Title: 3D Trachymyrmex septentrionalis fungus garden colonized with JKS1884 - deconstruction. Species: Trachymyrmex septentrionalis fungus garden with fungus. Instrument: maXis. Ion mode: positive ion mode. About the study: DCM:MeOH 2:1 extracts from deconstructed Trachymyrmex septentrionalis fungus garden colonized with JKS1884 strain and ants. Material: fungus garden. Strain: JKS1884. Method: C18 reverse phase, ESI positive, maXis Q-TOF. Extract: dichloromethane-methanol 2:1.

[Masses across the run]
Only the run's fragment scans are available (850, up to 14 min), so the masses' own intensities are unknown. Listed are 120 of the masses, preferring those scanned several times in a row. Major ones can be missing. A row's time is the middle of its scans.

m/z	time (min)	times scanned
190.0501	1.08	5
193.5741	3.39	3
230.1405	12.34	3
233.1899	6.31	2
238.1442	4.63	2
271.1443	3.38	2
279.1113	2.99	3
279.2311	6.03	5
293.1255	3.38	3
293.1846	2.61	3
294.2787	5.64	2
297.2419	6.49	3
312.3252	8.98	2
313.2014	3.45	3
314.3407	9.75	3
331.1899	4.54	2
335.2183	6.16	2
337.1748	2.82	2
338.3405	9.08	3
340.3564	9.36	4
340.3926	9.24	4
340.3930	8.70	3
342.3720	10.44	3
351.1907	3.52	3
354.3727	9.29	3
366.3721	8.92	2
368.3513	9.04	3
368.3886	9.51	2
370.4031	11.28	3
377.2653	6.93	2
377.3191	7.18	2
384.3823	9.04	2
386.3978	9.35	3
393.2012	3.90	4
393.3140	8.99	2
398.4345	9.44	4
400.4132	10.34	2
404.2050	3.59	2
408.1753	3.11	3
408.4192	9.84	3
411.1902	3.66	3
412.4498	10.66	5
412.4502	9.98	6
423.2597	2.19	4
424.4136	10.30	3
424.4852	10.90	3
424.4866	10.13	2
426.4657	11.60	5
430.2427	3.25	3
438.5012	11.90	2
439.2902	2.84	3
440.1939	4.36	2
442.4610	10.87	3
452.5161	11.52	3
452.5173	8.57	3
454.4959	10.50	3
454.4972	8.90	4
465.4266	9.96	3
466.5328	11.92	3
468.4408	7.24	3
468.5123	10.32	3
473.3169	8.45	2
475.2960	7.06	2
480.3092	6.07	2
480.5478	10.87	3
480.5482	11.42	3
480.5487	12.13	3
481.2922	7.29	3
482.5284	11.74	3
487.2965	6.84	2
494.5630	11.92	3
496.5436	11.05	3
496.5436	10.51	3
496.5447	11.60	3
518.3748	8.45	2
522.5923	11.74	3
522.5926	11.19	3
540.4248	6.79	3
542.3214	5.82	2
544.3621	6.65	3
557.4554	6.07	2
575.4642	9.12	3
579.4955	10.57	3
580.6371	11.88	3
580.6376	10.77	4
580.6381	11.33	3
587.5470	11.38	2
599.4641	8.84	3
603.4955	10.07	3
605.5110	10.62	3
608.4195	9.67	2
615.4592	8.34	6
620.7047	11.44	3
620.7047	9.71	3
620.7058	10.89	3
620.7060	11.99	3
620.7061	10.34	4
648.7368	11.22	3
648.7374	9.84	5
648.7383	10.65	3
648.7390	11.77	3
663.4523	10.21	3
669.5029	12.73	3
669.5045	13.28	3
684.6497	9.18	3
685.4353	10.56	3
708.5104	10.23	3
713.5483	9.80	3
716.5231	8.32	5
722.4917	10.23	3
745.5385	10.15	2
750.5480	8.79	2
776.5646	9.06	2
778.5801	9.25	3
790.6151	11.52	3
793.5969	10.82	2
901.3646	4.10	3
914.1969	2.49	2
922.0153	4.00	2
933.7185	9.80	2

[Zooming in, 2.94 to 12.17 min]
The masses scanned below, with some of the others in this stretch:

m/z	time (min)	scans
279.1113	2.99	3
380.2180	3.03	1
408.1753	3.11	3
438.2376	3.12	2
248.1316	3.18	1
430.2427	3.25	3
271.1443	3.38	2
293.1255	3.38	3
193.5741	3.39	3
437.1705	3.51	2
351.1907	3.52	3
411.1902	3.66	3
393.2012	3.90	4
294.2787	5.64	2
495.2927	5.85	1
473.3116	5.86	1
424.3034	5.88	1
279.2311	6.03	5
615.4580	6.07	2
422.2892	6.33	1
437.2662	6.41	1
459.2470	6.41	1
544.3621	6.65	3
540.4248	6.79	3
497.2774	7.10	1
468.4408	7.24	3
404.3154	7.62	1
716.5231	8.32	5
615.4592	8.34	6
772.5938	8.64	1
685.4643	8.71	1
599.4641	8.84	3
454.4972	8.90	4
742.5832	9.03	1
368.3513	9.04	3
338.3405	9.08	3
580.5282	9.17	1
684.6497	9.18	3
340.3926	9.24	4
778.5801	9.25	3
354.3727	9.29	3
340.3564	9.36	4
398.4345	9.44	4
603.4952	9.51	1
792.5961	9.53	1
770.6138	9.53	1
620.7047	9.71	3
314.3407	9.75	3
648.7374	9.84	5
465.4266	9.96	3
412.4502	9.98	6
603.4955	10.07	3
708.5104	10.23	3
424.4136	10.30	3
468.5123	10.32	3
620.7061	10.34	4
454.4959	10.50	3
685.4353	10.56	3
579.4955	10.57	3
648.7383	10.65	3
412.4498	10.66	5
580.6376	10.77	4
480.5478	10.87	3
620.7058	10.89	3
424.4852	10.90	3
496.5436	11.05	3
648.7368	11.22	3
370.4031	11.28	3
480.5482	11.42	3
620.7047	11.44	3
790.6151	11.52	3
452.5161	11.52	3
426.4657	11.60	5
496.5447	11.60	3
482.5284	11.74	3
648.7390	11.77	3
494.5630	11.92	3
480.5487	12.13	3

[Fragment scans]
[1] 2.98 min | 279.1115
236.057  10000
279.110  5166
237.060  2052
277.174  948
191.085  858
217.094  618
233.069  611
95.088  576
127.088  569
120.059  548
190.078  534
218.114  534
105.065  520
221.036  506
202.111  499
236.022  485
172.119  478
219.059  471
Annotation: Candidate ion formulas, none certain: C9H19N4O4S+ 0.21. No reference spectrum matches.

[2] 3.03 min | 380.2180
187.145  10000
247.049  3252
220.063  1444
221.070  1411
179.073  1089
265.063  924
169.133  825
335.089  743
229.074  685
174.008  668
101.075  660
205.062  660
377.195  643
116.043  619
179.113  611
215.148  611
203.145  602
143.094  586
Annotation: Ion formula probably C19H30N3O5+. Confidence 0.65.
Assigned peaks: 221.070 C11H11NO4+•; 205.062 C10H9N2O3+ (loss of C9H21NO2); 187.145 C9H19N2O2+ (loss of C10H11NO3); 179.073 C13H9N+•
Ranked candidates for C19H29N3O5 [M+H]+: Thr-Ile-Phe, CCC(C)C(NC(=O)C(N)C(C)O)C(=O)NC(Cc1ccccc1)C(=O)O (0.05); Phe-Thr-Leu, CC(C)CC(NC(=O)C(NC(=O)C(N)Cc1ccccc1)C(C)O)C(=O)O (0.04); Thr-Leu-Phe, CC(C)CC(NC(=O)C(N)C(C)O)C(=O)NC(Cc1ccccc1)C(=O)O (0.04); not listed (0.87)

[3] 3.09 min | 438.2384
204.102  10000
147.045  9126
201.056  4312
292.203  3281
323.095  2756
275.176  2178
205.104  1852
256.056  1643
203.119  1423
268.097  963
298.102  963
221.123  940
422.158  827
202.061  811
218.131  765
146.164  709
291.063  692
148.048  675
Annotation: Tentatively Dicoumaroyl Spermidine, O=C(C=Cc1ccc(O)cc1)NCCCCNCCCNC(=O)C=Cc1ccc(O)cc1 (C25H31N3O4, [M+H]+). Confidence 0.50.
Assigned peaks: 292.203 C16H26N3O2+ (loss of C9H6O2); 275.176 C16H23N2O2+ (loss of C9H9NO2); 268.097 C16H14NO3+ (loss of C9H18N2O); 204.102 C12H14NO2+; 203.119 C12H15N2O+; 147.045 C9H7O2+; 146.164 C7H20N3+
Ranked candidates for C25H31N3O4 [M+H]+: Dicoumaroyl Spermidine, O=C(C=Cc1ccc(O)cc1)NCCCCNCCCNC(=O)C=Cc1ccc(O)cc1 (0.50); O=C1CC(c2ccc(O)cc2)NCCCN(C(=O)C=Cc2ccc(O)cc2)CCCCN1 (0.18); not listed (0.32)

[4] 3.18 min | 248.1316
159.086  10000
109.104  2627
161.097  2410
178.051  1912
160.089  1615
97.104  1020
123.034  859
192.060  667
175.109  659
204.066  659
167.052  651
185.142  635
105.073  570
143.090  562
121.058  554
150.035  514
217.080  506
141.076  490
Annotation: Ion formula probably C11H22NO3S+. A better scan would help confirm this. Much of the strong signal is not assigned to this ion.

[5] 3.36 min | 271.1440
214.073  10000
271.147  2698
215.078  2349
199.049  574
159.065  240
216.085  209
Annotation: Ion formula probably C16H19N2O2+. Another ion of the same compound would help confirm this.

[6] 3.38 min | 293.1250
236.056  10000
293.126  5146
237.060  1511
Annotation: [M+Na]+ of C16H18N2O2, probably Quinolactacin A, CCC(C)C1N=C(O)c2c1n(C)c1ccccc1c2=O. Confidence 0.74.
Assigned peaks: 293.126 precursor; 236.056 C12H9N2NaO2+•
Ranked candidates for C16H18N2O2 [M+Na]+: Quinolactacin A, CCC(C)C1N=C(O)c2c1n(C)c1ccccc1c2=O (0.74); Quinolactacin E, CC(C)CC1NC(=O)c2c1n(C)c1ccccc1c2=O (0.04); not listed (0.22)

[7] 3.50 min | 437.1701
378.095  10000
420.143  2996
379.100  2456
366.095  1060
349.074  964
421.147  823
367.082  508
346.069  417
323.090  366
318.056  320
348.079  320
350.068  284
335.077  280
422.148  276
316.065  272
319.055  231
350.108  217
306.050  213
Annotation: Candidate ion formulas, none certain: C16H29N4O8S+ 0.26. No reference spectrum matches.

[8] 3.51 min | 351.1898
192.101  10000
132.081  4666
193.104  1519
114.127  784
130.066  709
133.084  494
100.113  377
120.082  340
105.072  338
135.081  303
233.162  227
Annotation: Tentatively CC(C)CC(NC(=O)C(Cc1ccccc1)NCCC(=O)O)C(=O)O or a related isomer (C18H26N2O5, [M+H]+). Confidence 0.50.
Assigned peaks: 192.101 C11H14NO2+ (loss of C7H13NO3); 132.081 C9H10N+; 130.066 C9H8N+; 114.127 C7H16N+
Ranked candidates for C18H26N2O5 [M+H]+: CC(C)CC(NC(=O)C(Cc1ccccc1)NCCC(=O)O)C(=O)O (0.37); not listed (0.63)

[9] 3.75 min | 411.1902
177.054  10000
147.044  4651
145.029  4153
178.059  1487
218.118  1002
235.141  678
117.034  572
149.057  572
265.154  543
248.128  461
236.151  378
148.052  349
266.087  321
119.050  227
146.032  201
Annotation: [M+H]+ of C23H26N2O5, probably COc1cc(C=CC(=O)NCCCCNC(=O)C=Cc2ccc(O)cc2)ccc1O. Confidence 0.71. Class: Cinnamic acids and derivatives.
Assigned peaks: 265.154 C14H21N2O3+ (loss of C9H6O2); 248.128 C14H18NO3+ from *CCCCNC(=O)C=Cc1ccc(O)c(OC)c1; 218.118 C13H16NO2+ from *CCCCNC(=O)C=Cc1ccc(O)cc1; 177.054 C10H9O3+ feruloyl acylium; 149.057 C4H9N2O4+; 147.044 C9H7O2+ coumaroyl acylium; 145.029 C9H5O2+; 117.034 C8H5O+
Ranked candidates for C23H26N2O5 [M+H]+: COc1cc(C=CC(=O)NCCCCNC(=O)C=Cc2ccc(O)cc2)ccc1O (0.71); Coumaroyl feruloylputrescine, COc1cc(C=CC(=O)N(CCCCN)C(=O)C=Cc2ccc(O)cc2)ccc1O (0.04); not listed (0.25)

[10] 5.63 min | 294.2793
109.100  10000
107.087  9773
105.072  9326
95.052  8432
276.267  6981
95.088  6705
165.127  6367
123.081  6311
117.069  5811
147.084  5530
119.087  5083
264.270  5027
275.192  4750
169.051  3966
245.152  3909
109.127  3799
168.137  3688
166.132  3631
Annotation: Ion formula probably C19H36NO+.

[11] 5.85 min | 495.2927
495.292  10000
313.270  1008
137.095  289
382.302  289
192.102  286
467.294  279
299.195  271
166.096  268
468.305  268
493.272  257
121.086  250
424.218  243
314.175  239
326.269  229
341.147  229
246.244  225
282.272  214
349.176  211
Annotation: Ion formula probably C26H40N4NaO4+. Another ion of the same compound would help confirm this. Confidence 0.78.
Assigned peaks: 495.292 precursor; 341.147 C17H22N2NaO4+ (loss of C9H18N2); 299.195 C13H28N2NaO4+ (loss of C13H12N2); 246.244 C14H32NO2+; 192.102 C11H14NO2+; 166.096 C6H13N3NaO+; 137.095 C7H11N3+•; 121.086 C5H13O3+

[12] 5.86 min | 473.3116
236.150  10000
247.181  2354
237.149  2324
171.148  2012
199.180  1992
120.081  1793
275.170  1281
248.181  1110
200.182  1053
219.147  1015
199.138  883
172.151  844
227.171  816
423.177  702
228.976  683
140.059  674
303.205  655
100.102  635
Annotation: Ion C26H41N4O4+, likely [M+H]+ of C26H40N4O4; structure open.

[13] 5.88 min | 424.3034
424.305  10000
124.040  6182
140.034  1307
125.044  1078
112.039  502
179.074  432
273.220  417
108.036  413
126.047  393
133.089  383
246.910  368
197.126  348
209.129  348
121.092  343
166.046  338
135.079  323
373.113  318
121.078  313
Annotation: Ion formula probably C24H42NO5+. A better scan would help confirm this. Confidence 0.70.
Assigned peaks: 424.305 precursor; 273.220 C19H29O+ (loss of C5H13NO4); 140.034 C6H6NO3+; 124.040 C6H6NO2+; 112.039 C5H6NO2+

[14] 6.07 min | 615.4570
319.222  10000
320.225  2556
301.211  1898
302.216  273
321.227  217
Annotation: Candidate ion formulas, none certain: C33H63N2O8+ 0.28. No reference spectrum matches.

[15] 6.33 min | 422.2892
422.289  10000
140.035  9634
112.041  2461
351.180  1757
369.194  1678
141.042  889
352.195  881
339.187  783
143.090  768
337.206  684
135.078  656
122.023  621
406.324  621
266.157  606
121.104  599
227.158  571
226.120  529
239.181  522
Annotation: Ion formula probably C24H40NO5+. Confidence 0.82.
Assigned peaks: 422.289 precursor; 140.035 C6H6NO3+

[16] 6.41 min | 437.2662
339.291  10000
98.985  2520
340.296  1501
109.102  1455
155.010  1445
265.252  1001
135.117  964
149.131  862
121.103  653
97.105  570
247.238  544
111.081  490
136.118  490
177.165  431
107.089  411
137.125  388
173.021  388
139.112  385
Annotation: Tentative: LPA 18:1 (C21H41O7P, [M+H]+).
Assigned peaks: 339.291 C21H39O3+ (loss of H3PO4); 265.252 C18H33O+ (loss of C3H9O6P); 177.165 C13H21+; 173.021 C3H10O6P+; 135.117 C10H15+; 111.081 C7H11O+; 109.102 C8H13+; 98.985 H4O4P+

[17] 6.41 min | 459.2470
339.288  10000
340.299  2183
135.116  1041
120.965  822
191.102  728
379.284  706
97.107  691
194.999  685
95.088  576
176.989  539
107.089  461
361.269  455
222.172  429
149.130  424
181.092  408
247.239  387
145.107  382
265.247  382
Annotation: Appears at about the same time as scan 16, and together they fit one molecule, C21H41O7P, as [M+H]+ there and [M+Na]+ here. So this ion is probably C21H41NaO7P+.
Assigned peaks: 379.284 C21H40NaO4+ (loss of HPO3); 339.288 C19H40NaO3+ (loss of C2HO4P); 135.116 C10H15+

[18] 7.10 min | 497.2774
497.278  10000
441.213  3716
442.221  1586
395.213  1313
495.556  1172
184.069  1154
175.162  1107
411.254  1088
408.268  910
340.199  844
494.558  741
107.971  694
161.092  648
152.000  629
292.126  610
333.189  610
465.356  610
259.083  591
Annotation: Ion formula C28H43NaO4P+; adduct and structure open. Another ion of the same compound would help confirm this.

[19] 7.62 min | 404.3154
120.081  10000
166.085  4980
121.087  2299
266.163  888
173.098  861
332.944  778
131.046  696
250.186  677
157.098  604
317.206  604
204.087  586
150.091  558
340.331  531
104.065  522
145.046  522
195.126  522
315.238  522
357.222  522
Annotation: Likely Phe-C16:0, CCCCCCCCCCCCCCCC(=O)NC(Cc1ccccc1)C(=O)O or a close isomer (C25H41NO3, [M+H]+). Confidence 0.77. Class: Carboxylic acids and derivatives.
Assigned peaks: 150.091 C9H12NO+; 120.081 C8H10N+

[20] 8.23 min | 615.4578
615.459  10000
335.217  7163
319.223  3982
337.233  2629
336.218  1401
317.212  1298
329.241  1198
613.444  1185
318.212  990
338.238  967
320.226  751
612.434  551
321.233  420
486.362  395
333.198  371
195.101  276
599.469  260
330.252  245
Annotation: Ion formula probably C36H64NaO6+. A better scan would help confirm this.

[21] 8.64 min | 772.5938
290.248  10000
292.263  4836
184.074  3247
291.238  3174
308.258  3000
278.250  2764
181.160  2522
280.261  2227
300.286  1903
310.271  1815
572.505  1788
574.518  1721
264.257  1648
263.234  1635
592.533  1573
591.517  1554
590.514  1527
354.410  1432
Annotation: Losses from the precursor: C6H12O6 to 592.533. Formula: undetermined. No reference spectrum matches.

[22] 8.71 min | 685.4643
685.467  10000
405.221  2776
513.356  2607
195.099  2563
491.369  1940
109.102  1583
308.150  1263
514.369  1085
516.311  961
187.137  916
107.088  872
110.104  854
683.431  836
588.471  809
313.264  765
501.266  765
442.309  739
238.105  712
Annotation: Low-mass fragments fit 109.102 C8H13+. Formula: undetermined. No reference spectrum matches.

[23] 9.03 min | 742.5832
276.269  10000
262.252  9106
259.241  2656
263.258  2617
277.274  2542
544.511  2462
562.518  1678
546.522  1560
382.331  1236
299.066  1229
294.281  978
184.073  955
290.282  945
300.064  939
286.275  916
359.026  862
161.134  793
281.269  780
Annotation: Likely the lipid HexCer 36:2;O3 (C42H79NO9, [M+H]+). Confidence 0.90.
Assigned peaks: 562.518 C36H68NO3+ (loss of C6H12O6); 544.511 C36H66NO2+ (loss of C6H14O7); 382.331 C23H44NO3+; 294.281 C19H36NO+; 286.275 C17H36NO2+; 276.269 C19H34N+; 259.241 C19H31+

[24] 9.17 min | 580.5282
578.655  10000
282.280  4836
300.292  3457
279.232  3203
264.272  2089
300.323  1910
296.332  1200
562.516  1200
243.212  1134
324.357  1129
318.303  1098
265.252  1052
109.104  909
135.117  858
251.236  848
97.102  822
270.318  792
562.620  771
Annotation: Ion formula C36H70NO4+; adduct and structure open.

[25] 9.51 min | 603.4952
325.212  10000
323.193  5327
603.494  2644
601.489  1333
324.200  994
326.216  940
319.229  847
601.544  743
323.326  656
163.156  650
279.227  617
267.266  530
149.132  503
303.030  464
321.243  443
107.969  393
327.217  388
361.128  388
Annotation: Low-mass fragments fit 163.156 C6H19N4O+, 149.132 C11H17+. Formula: undetermined. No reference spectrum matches.

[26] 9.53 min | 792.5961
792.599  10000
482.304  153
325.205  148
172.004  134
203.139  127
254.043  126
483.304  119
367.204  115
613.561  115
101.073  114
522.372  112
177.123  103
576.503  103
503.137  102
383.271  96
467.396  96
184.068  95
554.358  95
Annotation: Ion formula C44H83NNaO9+; adduct and structure open. Another ion of the same compound would help confirm this.

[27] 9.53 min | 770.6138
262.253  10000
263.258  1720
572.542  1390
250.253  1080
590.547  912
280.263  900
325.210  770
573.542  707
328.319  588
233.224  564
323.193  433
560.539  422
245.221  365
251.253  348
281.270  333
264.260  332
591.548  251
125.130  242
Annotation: Lipid HexCer 38:2;O3 (C44H83NO9, [M+H]+); chains and positions are not fixed. Confidence 0.97.
Assigned peaks: 573.542 C42H69+; 572.542 C38H70NO2+ (loss of C6H14O7); 560.539 C37H70NO2+; 280.263 C18H34NO+; 262.253 C18H32N+; 250.253 C17H32N+

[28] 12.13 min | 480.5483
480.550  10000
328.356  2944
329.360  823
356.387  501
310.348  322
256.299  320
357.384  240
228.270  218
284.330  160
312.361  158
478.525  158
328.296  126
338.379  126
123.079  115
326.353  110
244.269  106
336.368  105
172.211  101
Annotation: Ion formula probably C33H70N+. A better scan would help confirm this.

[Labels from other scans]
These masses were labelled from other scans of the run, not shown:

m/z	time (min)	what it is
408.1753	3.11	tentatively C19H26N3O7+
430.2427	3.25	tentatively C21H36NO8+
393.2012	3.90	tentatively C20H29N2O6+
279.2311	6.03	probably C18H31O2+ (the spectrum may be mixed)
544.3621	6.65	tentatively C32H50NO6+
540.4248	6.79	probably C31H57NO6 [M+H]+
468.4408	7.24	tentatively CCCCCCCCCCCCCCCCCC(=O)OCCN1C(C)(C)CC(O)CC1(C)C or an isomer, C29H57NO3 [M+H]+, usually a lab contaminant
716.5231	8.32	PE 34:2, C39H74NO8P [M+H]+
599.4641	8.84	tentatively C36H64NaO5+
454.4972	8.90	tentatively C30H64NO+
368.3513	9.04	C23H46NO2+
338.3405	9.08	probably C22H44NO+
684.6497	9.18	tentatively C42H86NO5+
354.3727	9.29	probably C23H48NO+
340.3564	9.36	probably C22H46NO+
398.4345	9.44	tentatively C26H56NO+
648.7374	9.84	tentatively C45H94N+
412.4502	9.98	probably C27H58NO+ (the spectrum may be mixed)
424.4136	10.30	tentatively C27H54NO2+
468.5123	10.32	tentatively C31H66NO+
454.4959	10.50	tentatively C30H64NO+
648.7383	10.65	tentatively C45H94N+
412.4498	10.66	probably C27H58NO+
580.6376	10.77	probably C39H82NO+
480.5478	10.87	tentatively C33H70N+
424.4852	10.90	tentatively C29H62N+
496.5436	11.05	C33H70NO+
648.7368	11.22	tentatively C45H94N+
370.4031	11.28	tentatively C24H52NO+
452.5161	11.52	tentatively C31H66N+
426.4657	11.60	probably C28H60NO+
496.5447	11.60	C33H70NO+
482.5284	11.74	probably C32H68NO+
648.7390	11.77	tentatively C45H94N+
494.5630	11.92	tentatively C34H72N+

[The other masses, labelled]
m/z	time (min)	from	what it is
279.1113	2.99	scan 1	unassigned
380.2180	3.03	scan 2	tentatively C19H30N3O5+
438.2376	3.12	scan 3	tentatively Dicoumaroyl Spermidine, C25H31N3O4 [M+H]+
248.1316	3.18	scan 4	tentatively C11H22NO3S+ (the spectrum may be mixed)
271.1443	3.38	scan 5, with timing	probably [M+H]+ of the molecule that gives 293.1255 (likely Quinolactacin A)
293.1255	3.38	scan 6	likely Quinolactacin A, C16H18N2O2 [M+Na]+
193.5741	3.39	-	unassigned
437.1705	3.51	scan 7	unassigned
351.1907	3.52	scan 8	tentatively CC(C)CC(NC(=O)C(Cc1ccccc1)NCCC(=O)O)C(=O)O or an isomer, C18H26N2O5 [M+H]+
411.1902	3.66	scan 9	likely COc1cc(C=CC(=O)NCCCCNC(=O)C=Cc2ccc(O)cc2)ccc1O, C23H26N2O5 [M+H]+
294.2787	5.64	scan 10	tentatively C19H36NO+
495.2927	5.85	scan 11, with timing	probably [M+Na]+ of the molecule that gives 473.3116 (C26H40N4O4)
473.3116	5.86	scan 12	probably C26H40N4O4 [M+H]+
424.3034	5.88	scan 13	tentatively C24H42NO5+
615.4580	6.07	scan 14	unassigned
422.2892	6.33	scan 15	tentatively C24H40NO5+
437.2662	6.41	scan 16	tentatively LPA 18:1 or an isomer, C21H41O7P [M+H]+
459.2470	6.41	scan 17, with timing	probably [M+Na]+ of the molecule that gives 437.2662 (tentatively LPA 18:1 or an isomer)
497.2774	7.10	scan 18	probably C28H43NaO4P+
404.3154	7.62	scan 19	likely Phe-C16:0 or an isomer, C25H41NO3 [M+H]+
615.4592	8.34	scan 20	tentatively C36H64NaO6+
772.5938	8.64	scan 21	unassigned
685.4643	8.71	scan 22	unassigned
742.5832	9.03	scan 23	likely HexCer 36:2;O3, C42H79NO9 [M+H]+
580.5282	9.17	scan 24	probably C36H70NO4+
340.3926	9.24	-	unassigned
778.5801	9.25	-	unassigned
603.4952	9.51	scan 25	unassigned
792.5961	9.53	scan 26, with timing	probably [M+Na]+ of the molecule that gives 770.6138 (HexCer 38:2;O3)
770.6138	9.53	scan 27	HexCer 38:2;O3, C44H83NO9 [M+H]+
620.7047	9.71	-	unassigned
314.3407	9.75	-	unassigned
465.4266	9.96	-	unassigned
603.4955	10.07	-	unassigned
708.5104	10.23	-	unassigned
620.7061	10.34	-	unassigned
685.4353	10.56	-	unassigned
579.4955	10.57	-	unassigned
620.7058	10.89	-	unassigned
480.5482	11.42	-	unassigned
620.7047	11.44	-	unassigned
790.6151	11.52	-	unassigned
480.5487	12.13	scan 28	tentatively C33H70N+

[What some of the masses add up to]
- At 3.38 min, 2 masses probably come from one molecule, likely Quinolactacin A (C16H18N2O2): 293.1255 [M+Na]+ and 271.1443 [M+H]+.
- At 5.86 min, 2 masses probably come from one molecule, C26H40N4O4: 473.3116 [M+H]+ and 495.2927 [M+Na]+.
- At 6.41 min, 2 masses probably come from one molecule, tentatively LPA 18:1 or an isomer (C21H41O7P): 437.2662 [M+H]+ and 459.2470 [M+Na]+.
- At 9.53 min, 2 masses probably come from one molecule, HexCer 38:2;O3 (C44H83NO9): 770.6138 [M+H]+ and 792.5961 [M+Na]+.